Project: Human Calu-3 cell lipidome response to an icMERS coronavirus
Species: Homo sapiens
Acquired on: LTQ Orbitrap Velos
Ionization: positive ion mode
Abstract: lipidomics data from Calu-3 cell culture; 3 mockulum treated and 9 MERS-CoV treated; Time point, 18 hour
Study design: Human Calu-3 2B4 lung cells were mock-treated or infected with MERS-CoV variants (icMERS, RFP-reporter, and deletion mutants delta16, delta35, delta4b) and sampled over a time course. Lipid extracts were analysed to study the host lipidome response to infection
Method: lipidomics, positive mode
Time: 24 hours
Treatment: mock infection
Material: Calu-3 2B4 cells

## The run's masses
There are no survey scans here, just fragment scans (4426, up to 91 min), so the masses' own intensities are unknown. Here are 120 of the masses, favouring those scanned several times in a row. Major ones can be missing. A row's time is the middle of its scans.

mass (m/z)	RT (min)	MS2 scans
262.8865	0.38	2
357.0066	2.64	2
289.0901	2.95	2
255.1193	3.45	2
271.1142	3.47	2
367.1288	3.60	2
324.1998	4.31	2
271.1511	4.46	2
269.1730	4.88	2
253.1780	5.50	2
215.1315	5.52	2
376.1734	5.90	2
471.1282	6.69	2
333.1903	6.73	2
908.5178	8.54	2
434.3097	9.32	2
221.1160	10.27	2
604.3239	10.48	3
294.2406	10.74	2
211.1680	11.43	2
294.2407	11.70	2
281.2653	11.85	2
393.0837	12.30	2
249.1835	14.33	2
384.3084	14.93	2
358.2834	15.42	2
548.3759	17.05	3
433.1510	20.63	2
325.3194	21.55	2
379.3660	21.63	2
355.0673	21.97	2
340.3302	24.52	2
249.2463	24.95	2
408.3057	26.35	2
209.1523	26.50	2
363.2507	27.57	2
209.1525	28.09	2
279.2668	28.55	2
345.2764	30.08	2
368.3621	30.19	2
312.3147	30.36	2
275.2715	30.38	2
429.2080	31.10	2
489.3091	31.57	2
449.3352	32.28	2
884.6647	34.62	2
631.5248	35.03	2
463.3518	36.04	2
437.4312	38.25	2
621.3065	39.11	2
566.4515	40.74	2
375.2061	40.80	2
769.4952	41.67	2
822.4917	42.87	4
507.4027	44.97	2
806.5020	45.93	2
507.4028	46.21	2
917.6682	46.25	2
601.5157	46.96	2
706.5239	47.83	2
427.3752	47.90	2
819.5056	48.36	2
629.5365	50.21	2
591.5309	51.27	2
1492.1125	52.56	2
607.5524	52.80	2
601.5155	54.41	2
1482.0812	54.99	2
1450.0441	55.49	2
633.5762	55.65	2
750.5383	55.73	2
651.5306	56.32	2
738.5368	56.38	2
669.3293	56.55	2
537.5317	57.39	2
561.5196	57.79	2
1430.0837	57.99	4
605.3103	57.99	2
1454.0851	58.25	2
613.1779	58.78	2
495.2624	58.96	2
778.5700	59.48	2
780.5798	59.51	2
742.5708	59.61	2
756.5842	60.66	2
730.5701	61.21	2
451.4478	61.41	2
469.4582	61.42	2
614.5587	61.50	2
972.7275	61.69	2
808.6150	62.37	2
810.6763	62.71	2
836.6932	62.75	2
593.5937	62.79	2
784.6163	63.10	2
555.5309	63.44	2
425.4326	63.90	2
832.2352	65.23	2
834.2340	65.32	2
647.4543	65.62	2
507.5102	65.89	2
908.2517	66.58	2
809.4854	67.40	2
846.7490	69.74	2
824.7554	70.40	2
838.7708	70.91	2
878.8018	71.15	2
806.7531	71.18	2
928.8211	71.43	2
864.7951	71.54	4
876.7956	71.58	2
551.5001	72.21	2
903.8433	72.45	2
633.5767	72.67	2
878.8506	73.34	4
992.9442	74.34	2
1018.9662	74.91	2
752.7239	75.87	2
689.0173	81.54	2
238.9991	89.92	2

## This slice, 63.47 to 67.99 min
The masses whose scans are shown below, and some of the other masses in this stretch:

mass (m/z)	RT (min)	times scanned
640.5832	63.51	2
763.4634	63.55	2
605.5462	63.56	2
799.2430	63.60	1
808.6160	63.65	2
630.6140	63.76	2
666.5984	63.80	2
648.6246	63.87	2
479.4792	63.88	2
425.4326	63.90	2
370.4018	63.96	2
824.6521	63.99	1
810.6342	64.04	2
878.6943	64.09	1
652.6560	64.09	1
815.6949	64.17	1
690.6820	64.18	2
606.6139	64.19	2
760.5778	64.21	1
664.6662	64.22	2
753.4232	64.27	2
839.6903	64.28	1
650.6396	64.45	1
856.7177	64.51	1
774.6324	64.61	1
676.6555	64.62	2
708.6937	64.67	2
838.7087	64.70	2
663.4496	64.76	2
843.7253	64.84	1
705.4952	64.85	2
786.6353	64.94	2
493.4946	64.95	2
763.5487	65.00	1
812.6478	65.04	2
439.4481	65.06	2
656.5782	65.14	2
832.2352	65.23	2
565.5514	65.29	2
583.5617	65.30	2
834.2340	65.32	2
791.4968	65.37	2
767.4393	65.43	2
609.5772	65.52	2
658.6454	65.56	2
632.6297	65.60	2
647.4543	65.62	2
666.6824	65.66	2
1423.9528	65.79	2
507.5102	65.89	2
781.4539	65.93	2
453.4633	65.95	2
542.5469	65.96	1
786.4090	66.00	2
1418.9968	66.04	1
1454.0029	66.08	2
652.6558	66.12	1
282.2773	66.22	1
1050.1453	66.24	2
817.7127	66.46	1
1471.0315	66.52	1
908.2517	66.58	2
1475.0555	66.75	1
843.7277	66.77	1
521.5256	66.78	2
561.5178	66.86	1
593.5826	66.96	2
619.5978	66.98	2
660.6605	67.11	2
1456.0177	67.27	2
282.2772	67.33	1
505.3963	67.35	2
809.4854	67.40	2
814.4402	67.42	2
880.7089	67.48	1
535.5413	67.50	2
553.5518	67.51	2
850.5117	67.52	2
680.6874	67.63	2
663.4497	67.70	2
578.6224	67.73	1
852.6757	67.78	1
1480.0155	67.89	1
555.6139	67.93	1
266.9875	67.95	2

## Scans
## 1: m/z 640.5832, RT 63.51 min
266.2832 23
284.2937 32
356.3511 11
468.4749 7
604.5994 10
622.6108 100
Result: Assigned ions: 468.4749 C30H62NO2+, 356.3511 C22H46NO2+, 284.2937 C18H38NO+, 266.2832 C18H36N+. The ion is C39H78NO5+. Some main peaks are unassigned, so the spectrum may be mixed.

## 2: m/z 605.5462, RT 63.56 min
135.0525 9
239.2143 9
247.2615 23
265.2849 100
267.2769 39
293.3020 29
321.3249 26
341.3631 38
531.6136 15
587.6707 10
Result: Tentative composition C39H73O4+. A better scan would help confirm this.

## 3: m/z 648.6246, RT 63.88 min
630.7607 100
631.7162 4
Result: The ion is C42H82NO3+. Another ion of the same compound would help confirm this. Some main peaks are unassigned, so the spectrum may be mixed.

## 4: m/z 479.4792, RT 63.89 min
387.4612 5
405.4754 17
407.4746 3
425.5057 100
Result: Tentative composition C32H63O2+. A better scan would help confirm this. Some main peaks are unassigned, so the spectrum may be mixed.

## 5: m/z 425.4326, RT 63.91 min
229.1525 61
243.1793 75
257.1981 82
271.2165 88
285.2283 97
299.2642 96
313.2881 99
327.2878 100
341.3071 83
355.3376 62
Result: Tentative composition C28H57O2+. Some main peaks are unassigned, so the spectrum may be mixed.

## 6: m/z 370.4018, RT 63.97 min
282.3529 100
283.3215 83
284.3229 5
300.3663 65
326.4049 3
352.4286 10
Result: The ion is C24H52NO+. A better scan would help confirm this. Some main peaks are unassigned, so the spectrum may be mixed.

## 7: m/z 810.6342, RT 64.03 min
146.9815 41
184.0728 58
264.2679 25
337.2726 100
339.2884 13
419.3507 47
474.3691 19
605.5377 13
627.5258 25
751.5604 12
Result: Fragments: 419.3507 C27H47O3+, 337.2726 C21H37O3+, 184.0728 C5H15NO4P+. Tentative composition C47H89NO7P+.

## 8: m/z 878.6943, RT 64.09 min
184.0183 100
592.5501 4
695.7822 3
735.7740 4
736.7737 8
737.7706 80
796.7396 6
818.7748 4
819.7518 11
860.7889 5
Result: Tentative composition C52H97NO7P+. Another ion of the same compound would help confirm this. Some main peaks are unassigned, so the spectrum may be mixed.

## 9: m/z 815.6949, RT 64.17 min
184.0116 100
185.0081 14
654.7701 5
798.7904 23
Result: Tentative composition C47H96N2O6P+.

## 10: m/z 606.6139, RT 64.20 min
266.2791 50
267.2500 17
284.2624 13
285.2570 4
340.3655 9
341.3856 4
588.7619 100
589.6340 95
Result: The ion is C40H80NO2+. A better scan would help confirm this. Some main peaks are unassigned, so the spectrum may be mixed.

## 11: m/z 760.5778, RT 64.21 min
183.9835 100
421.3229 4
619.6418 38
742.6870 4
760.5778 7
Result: Tentative composition C42H83NO8P+. A better scan would help confirm this. Some main peaks are unassigned, so the spectrum may be mixed.

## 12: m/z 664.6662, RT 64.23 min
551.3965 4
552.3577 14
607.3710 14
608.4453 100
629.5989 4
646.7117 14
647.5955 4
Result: Reads as inorganic or metal-containing ion. A better scan would help confirm this.

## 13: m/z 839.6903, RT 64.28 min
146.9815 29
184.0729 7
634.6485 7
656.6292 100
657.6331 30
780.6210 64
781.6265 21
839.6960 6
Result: Assigned product ions: 780.6210 C44H88NNaO6P+, 634.6485 C42H84NO2+, 146.9815 C2H5NaO4P+. Ion C47H97N2NaO6P+, likely [M+Na]+ of C47H97N2O6P; structure open.

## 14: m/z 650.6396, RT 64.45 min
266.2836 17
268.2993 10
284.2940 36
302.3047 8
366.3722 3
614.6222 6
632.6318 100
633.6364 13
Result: Assigned ions: 632.6318 C42H82NO2+, 284.2940 C18H38NO+, 268.2993 C18H38N+, 266.2836 C18H36N+. A weak lead: Cer 42:1;O2, C42H83NO3, [M+H]+.

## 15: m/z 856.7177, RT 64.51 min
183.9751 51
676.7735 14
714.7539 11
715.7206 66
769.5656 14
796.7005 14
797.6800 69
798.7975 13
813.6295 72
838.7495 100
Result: Tentative composition C50H98NO9+. A better scan would help confirm this.

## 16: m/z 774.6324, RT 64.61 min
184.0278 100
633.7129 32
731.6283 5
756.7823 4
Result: Tentative composition C44H89NO7P+.

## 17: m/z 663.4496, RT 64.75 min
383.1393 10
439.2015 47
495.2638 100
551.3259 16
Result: Peaks explained: 551.3259 C34H48O4P+, 495.2638 C30H40O4P+, 439.2015 C26H32O4P+, 383.1393 C22H24O4P+. Tris(2,4-di-tert-butylphenyl)phosphate, C42H63O4P, [M+H]+, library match (level 2). SMILES CC(C)(C)c1ccc(OP(=O)(Oc2ccc(C(C)(C)C)cc2C(C)(C)C)Oc2ccc(C(C)(C)C)cc2C(C)(C)C)c(C(C)(C)C)c1

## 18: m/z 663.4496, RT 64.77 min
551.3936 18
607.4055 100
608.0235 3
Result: The ion is C42H64O4P+. A better scan would help confirm this.

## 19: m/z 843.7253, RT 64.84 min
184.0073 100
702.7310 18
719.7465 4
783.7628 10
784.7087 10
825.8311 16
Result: Tentative composition C49H100N2O6P+. A better scan would help confirm this.

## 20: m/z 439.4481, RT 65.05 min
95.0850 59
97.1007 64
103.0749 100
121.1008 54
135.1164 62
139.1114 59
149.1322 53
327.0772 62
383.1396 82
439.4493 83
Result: Assigned product ions: 103.0749 C5H11O2+, 97.1007 C7H13+. Ion C29H59O2+, likely [M+H]+ of C29H58O2; structure open.
Candidates for C29H58O2 [M+H]+, with the chance of each: Methyl octacosanoate, CCCCCCCCCCCCCCCCCCCCCCCCCCCC(=O)OC 0.24; ethyl heptacosanoate, CCCCCCCCCCCCCCCCCCCCCCCCCCC(=O)OCC 0.04; pentyl tetracosanoate, CCCCCCCCCCCCCCCCCCCCCCCC(=O)OCCCCC 0.04; none of these 0.68

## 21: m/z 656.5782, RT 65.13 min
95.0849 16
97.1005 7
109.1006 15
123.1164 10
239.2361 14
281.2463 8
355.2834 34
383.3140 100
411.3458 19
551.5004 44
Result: Assigned ions: 551.5004 C35H67O4+, 383.3140 C23H43O4+, 355.2834 C21H39O4+. Ion C39H78NO6+, likely [M+NH4]+ of C39H74O6; structure open.

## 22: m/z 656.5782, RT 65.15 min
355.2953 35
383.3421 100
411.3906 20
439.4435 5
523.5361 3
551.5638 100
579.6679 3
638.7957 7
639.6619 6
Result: The ion is C39H78NO6+. A better scan would help confirm this.

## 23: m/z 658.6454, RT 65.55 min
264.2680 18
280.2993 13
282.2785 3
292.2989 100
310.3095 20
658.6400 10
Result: The ion is C44H84NO2+. Class: Sphingolipids.

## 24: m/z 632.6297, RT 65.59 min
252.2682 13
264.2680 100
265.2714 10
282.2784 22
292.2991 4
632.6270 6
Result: Peaks explained: 282.2784 C18H36NO+, 264.2680 C18H34N+, 252.2682 C17H34N+. The fragments point to ceramide: Cer 18:1;O2/24:0, C42H83NO3, [M+H-H2O]+.

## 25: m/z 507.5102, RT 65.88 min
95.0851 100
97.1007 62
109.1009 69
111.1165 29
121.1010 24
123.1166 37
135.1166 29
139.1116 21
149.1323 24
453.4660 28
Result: Fragment formulas: 123.1166 C9H15+, 109.1009 C8H13+, 97.1007 C7H13+, 95.0851 C7H11+. Tentative composition C34H67O2+.

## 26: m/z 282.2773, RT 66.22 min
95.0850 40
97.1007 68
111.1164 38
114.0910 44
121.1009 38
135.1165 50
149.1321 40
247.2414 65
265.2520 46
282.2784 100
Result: Neutral losses: H3N (ammonia) to 265.2520. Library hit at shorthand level: FA 18:1 amide | C18H35NO | [M+H]+.

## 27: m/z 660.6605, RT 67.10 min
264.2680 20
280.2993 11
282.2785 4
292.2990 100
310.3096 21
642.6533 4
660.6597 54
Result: Assigned product ions: 642.6533 C44H84NO+, 310.3096 C20H40NO+, 292.2990 C20H38N+, 280.2993 C19H38N+, 264.2680 C18H34N+. The ion is C44H86NO2+.

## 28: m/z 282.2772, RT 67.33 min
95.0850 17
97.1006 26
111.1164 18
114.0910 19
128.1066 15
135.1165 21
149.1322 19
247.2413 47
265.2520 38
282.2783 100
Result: Fragments: 265.2520 C18H33O+, 247.2413 C18H31+, 97.1006 C7H13+. C18H35NO, seen as [M+H]+: FA 18:1 amide.

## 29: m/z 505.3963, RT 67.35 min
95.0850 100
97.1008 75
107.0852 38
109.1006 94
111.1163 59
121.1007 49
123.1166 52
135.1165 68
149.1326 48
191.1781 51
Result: Assigned product ions: 135.1165 C10H15+, 123.1166 C9H15+, 111.1163 C8H15+, 109.1006 C8H13+, 97.1008 C7H13+, 95.0850 C7H11+. Tentative composition C30H53N2O4+.

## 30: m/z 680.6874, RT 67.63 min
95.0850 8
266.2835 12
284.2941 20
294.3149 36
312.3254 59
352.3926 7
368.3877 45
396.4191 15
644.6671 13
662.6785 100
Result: Level 3: C44H89NO3 | [M+H]+ | Cer 44:0;O2 or isomer.

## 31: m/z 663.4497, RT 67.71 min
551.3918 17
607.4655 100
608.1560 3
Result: The ion is C42H64O4P+. A better scan would help confirm this.

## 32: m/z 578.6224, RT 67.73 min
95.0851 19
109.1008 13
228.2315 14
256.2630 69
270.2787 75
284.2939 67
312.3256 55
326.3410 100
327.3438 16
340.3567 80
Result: Peaks explained: 340.3567 C22H46NO+, 326.3410 C21H44NO+, 312.3256 C20H42NO+, 284.2939 C18H38NO+, 270.2787 C17H36NO+, 256.2630 C16H34NO+. [M+H]+ of C39H79NO; a weak lead is N-octadecylhenicosanamide, CCCCCCCCCCCCCCCCCCCCC(=O)NCCCCCCCCCCCCCCCCCC or something close to it.
Candidates for C39H79NO [M+H]+, with the chance of each: N-octadecylhenicosanamide, CCCCCCCCCCCCCCCCCCCCC(=O)NCCCCCCCCCCCCCCCCCC 0.24; CCCCCCCCCCCCCCCCCCCCCC(=O)NCCCCCCCCCCCCCCCCC (in silico) 0.03; CCCCCCCCCCCCCCCCCCCCCCNC(=O)CCCCCCCCCCCCCCCC (in silico) 0.03; none of these 0.70

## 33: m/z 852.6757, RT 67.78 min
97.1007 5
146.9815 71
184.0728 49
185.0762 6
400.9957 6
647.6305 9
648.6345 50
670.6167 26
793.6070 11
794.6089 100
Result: Tentative composition C48H96NNaO7P+. Another ion of the same compound would help confirm this.

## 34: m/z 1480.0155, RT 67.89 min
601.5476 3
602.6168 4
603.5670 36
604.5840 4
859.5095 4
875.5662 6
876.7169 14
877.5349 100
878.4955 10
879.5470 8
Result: Tentative composition C81H150NaO17P2+. A better scan would help confirm this. Some main peaks are unassigned, so the spectrum may be mixed.

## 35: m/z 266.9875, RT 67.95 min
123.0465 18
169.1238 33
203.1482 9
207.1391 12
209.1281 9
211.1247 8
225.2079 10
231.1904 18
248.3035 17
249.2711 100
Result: Reads as inorganic or metal-containing ion. A better scan would help confirm this.

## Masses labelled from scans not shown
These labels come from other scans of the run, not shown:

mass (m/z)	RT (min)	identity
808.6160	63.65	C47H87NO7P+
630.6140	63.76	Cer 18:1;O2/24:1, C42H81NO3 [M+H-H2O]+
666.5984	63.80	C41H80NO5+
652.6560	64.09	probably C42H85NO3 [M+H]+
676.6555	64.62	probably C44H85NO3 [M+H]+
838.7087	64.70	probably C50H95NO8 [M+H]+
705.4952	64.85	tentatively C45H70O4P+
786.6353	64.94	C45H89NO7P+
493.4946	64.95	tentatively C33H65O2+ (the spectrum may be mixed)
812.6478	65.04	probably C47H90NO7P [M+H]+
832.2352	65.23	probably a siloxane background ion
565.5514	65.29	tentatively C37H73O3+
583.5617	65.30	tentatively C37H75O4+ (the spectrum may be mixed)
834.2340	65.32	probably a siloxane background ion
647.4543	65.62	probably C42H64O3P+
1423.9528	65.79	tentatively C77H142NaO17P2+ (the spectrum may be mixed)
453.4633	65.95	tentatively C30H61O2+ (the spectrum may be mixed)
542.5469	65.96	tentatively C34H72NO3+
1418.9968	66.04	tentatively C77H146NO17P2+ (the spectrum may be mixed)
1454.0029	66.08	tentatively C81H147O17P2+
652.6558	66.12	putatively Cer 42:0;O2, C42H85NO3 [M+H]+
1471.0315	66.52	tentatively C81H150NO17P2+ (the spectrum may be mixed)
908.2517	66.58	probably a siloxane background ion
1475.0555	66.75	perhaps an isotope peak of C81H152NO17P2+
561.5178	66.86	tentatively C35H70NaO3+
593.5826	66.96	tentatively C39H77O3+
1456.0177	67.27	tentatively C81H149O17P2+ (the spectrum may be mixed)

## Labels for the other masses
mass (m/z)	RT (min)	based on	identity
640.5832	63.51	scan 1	probably C39H78NO5+ (the spectrum may be mixed)
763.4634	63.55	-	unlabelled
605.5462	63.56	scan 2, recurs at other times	tentatively C39H73O4+ (perhaps background, or a peak's tail)
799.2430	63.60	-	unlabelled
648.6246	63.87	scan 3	probably C42H82NO3+ (the spectrum may be mixed)
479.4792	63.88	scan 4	tentatively C32H63O2+ (the spectrum may be mixed)
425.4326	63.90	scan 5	tentatively C28H57O2+ (the spectrum may be mixed)
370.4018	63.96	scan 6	probably C24H52NO+ (the spectrum may be mixed)
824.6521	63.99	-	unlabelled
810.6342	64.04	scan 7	tentatively C47H89NO7P+
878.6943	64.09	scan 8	tentatively C52H97NO7P+ (the spectrum may be mixed)
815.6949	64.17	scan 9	tentatively C47H96N2O6P+
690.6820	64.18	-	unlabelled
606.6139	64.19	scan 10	probably C40H80NO2+ (the spectrum may be mixed)
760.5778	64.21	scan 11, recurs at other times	tentatively C42H83NO8P+ (the spectrum may be mixed) (perhaps background, or a peak's tail)
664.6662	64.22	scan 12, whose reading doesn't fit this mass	unlabelled
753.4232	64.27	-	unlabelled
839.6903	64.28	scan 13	probably C47H97N2O6P [M+Na]+
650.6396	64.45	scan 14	tentatively Cer 42:1;O2, C42H83NO3 [M+H]+
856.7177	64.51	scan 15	tentatively C50H98NO9+
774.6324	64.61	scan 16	tentatively C44H89NO7P+
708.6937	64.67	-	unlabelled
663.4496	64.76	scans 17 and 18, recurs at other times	putatively Tris(2,4-di-tert-butylphenyl)phosphate, C42H63O4P [M+H]+, usually a lab contaminant (perhaps background, or a peak's tail)
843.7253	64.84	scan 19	tentatively C49H100N2O6P+
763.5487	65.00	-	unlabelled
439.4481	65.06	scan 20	probably C29H58O2 [M+H]+
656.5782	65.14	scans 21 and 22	probably C39H74O6 [M+NH4]+
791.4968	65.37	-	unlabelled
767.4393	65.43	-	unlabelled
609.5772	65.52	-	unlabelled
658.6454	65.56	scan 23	C44H84NO2+
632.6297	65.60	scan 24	Cer 18:1;O2/24:0, C42H83NO3 [M+H-H2O]+
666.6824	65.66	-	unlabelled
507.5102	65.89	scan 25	tentatively C34H67O2+
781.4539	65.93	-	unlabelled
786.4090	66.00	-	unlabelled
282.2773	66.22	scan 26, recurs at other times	putatively FA 18:1 amide, C18H35NO [M+H]+, usually a lab contaminant (perhaps background, or a peak's tail)
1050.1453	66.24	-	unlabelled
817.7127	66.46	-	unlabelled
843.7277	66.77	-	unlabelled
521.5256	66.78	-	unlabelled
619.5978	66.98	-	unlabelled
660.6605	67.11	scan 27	C44H86NO2+
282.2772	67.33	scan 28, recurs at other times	putatively FA 18:1 amide, C18H35NO [M+H]+, usually a lab contaminant (perhaps background, or a peak's tail)
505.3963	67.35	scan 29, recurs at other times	tentatively C30H53N2O4+ (perhaps background, or a peak's tail)
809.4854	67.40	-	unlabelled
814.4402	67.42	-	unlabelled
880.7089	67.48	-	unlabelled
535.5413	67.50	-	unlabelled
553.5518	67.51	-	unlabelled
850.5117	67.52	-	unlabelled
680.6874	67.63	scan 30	tentatively Cer 44:0;O2 or an isomer, C44H89NO3 [M+H]+
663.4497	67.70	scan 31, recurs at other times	probably C42H64O4P+ (perhaps background, or a peak's tail)
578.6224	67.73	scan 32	tentatively N-octadecylhenicosanamide or an isomer, C39H79NO [M+H]+
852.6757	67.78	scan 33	tentatively C48H96NNaO7P+
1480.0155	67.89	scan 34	tentatively C81H150NaO17P2+ (the spectrum may be mixed)
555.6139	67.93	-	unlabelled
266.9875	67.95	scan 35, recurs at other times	probably an inorganic or metal-containing ion (perhaps background, or a peak's tail)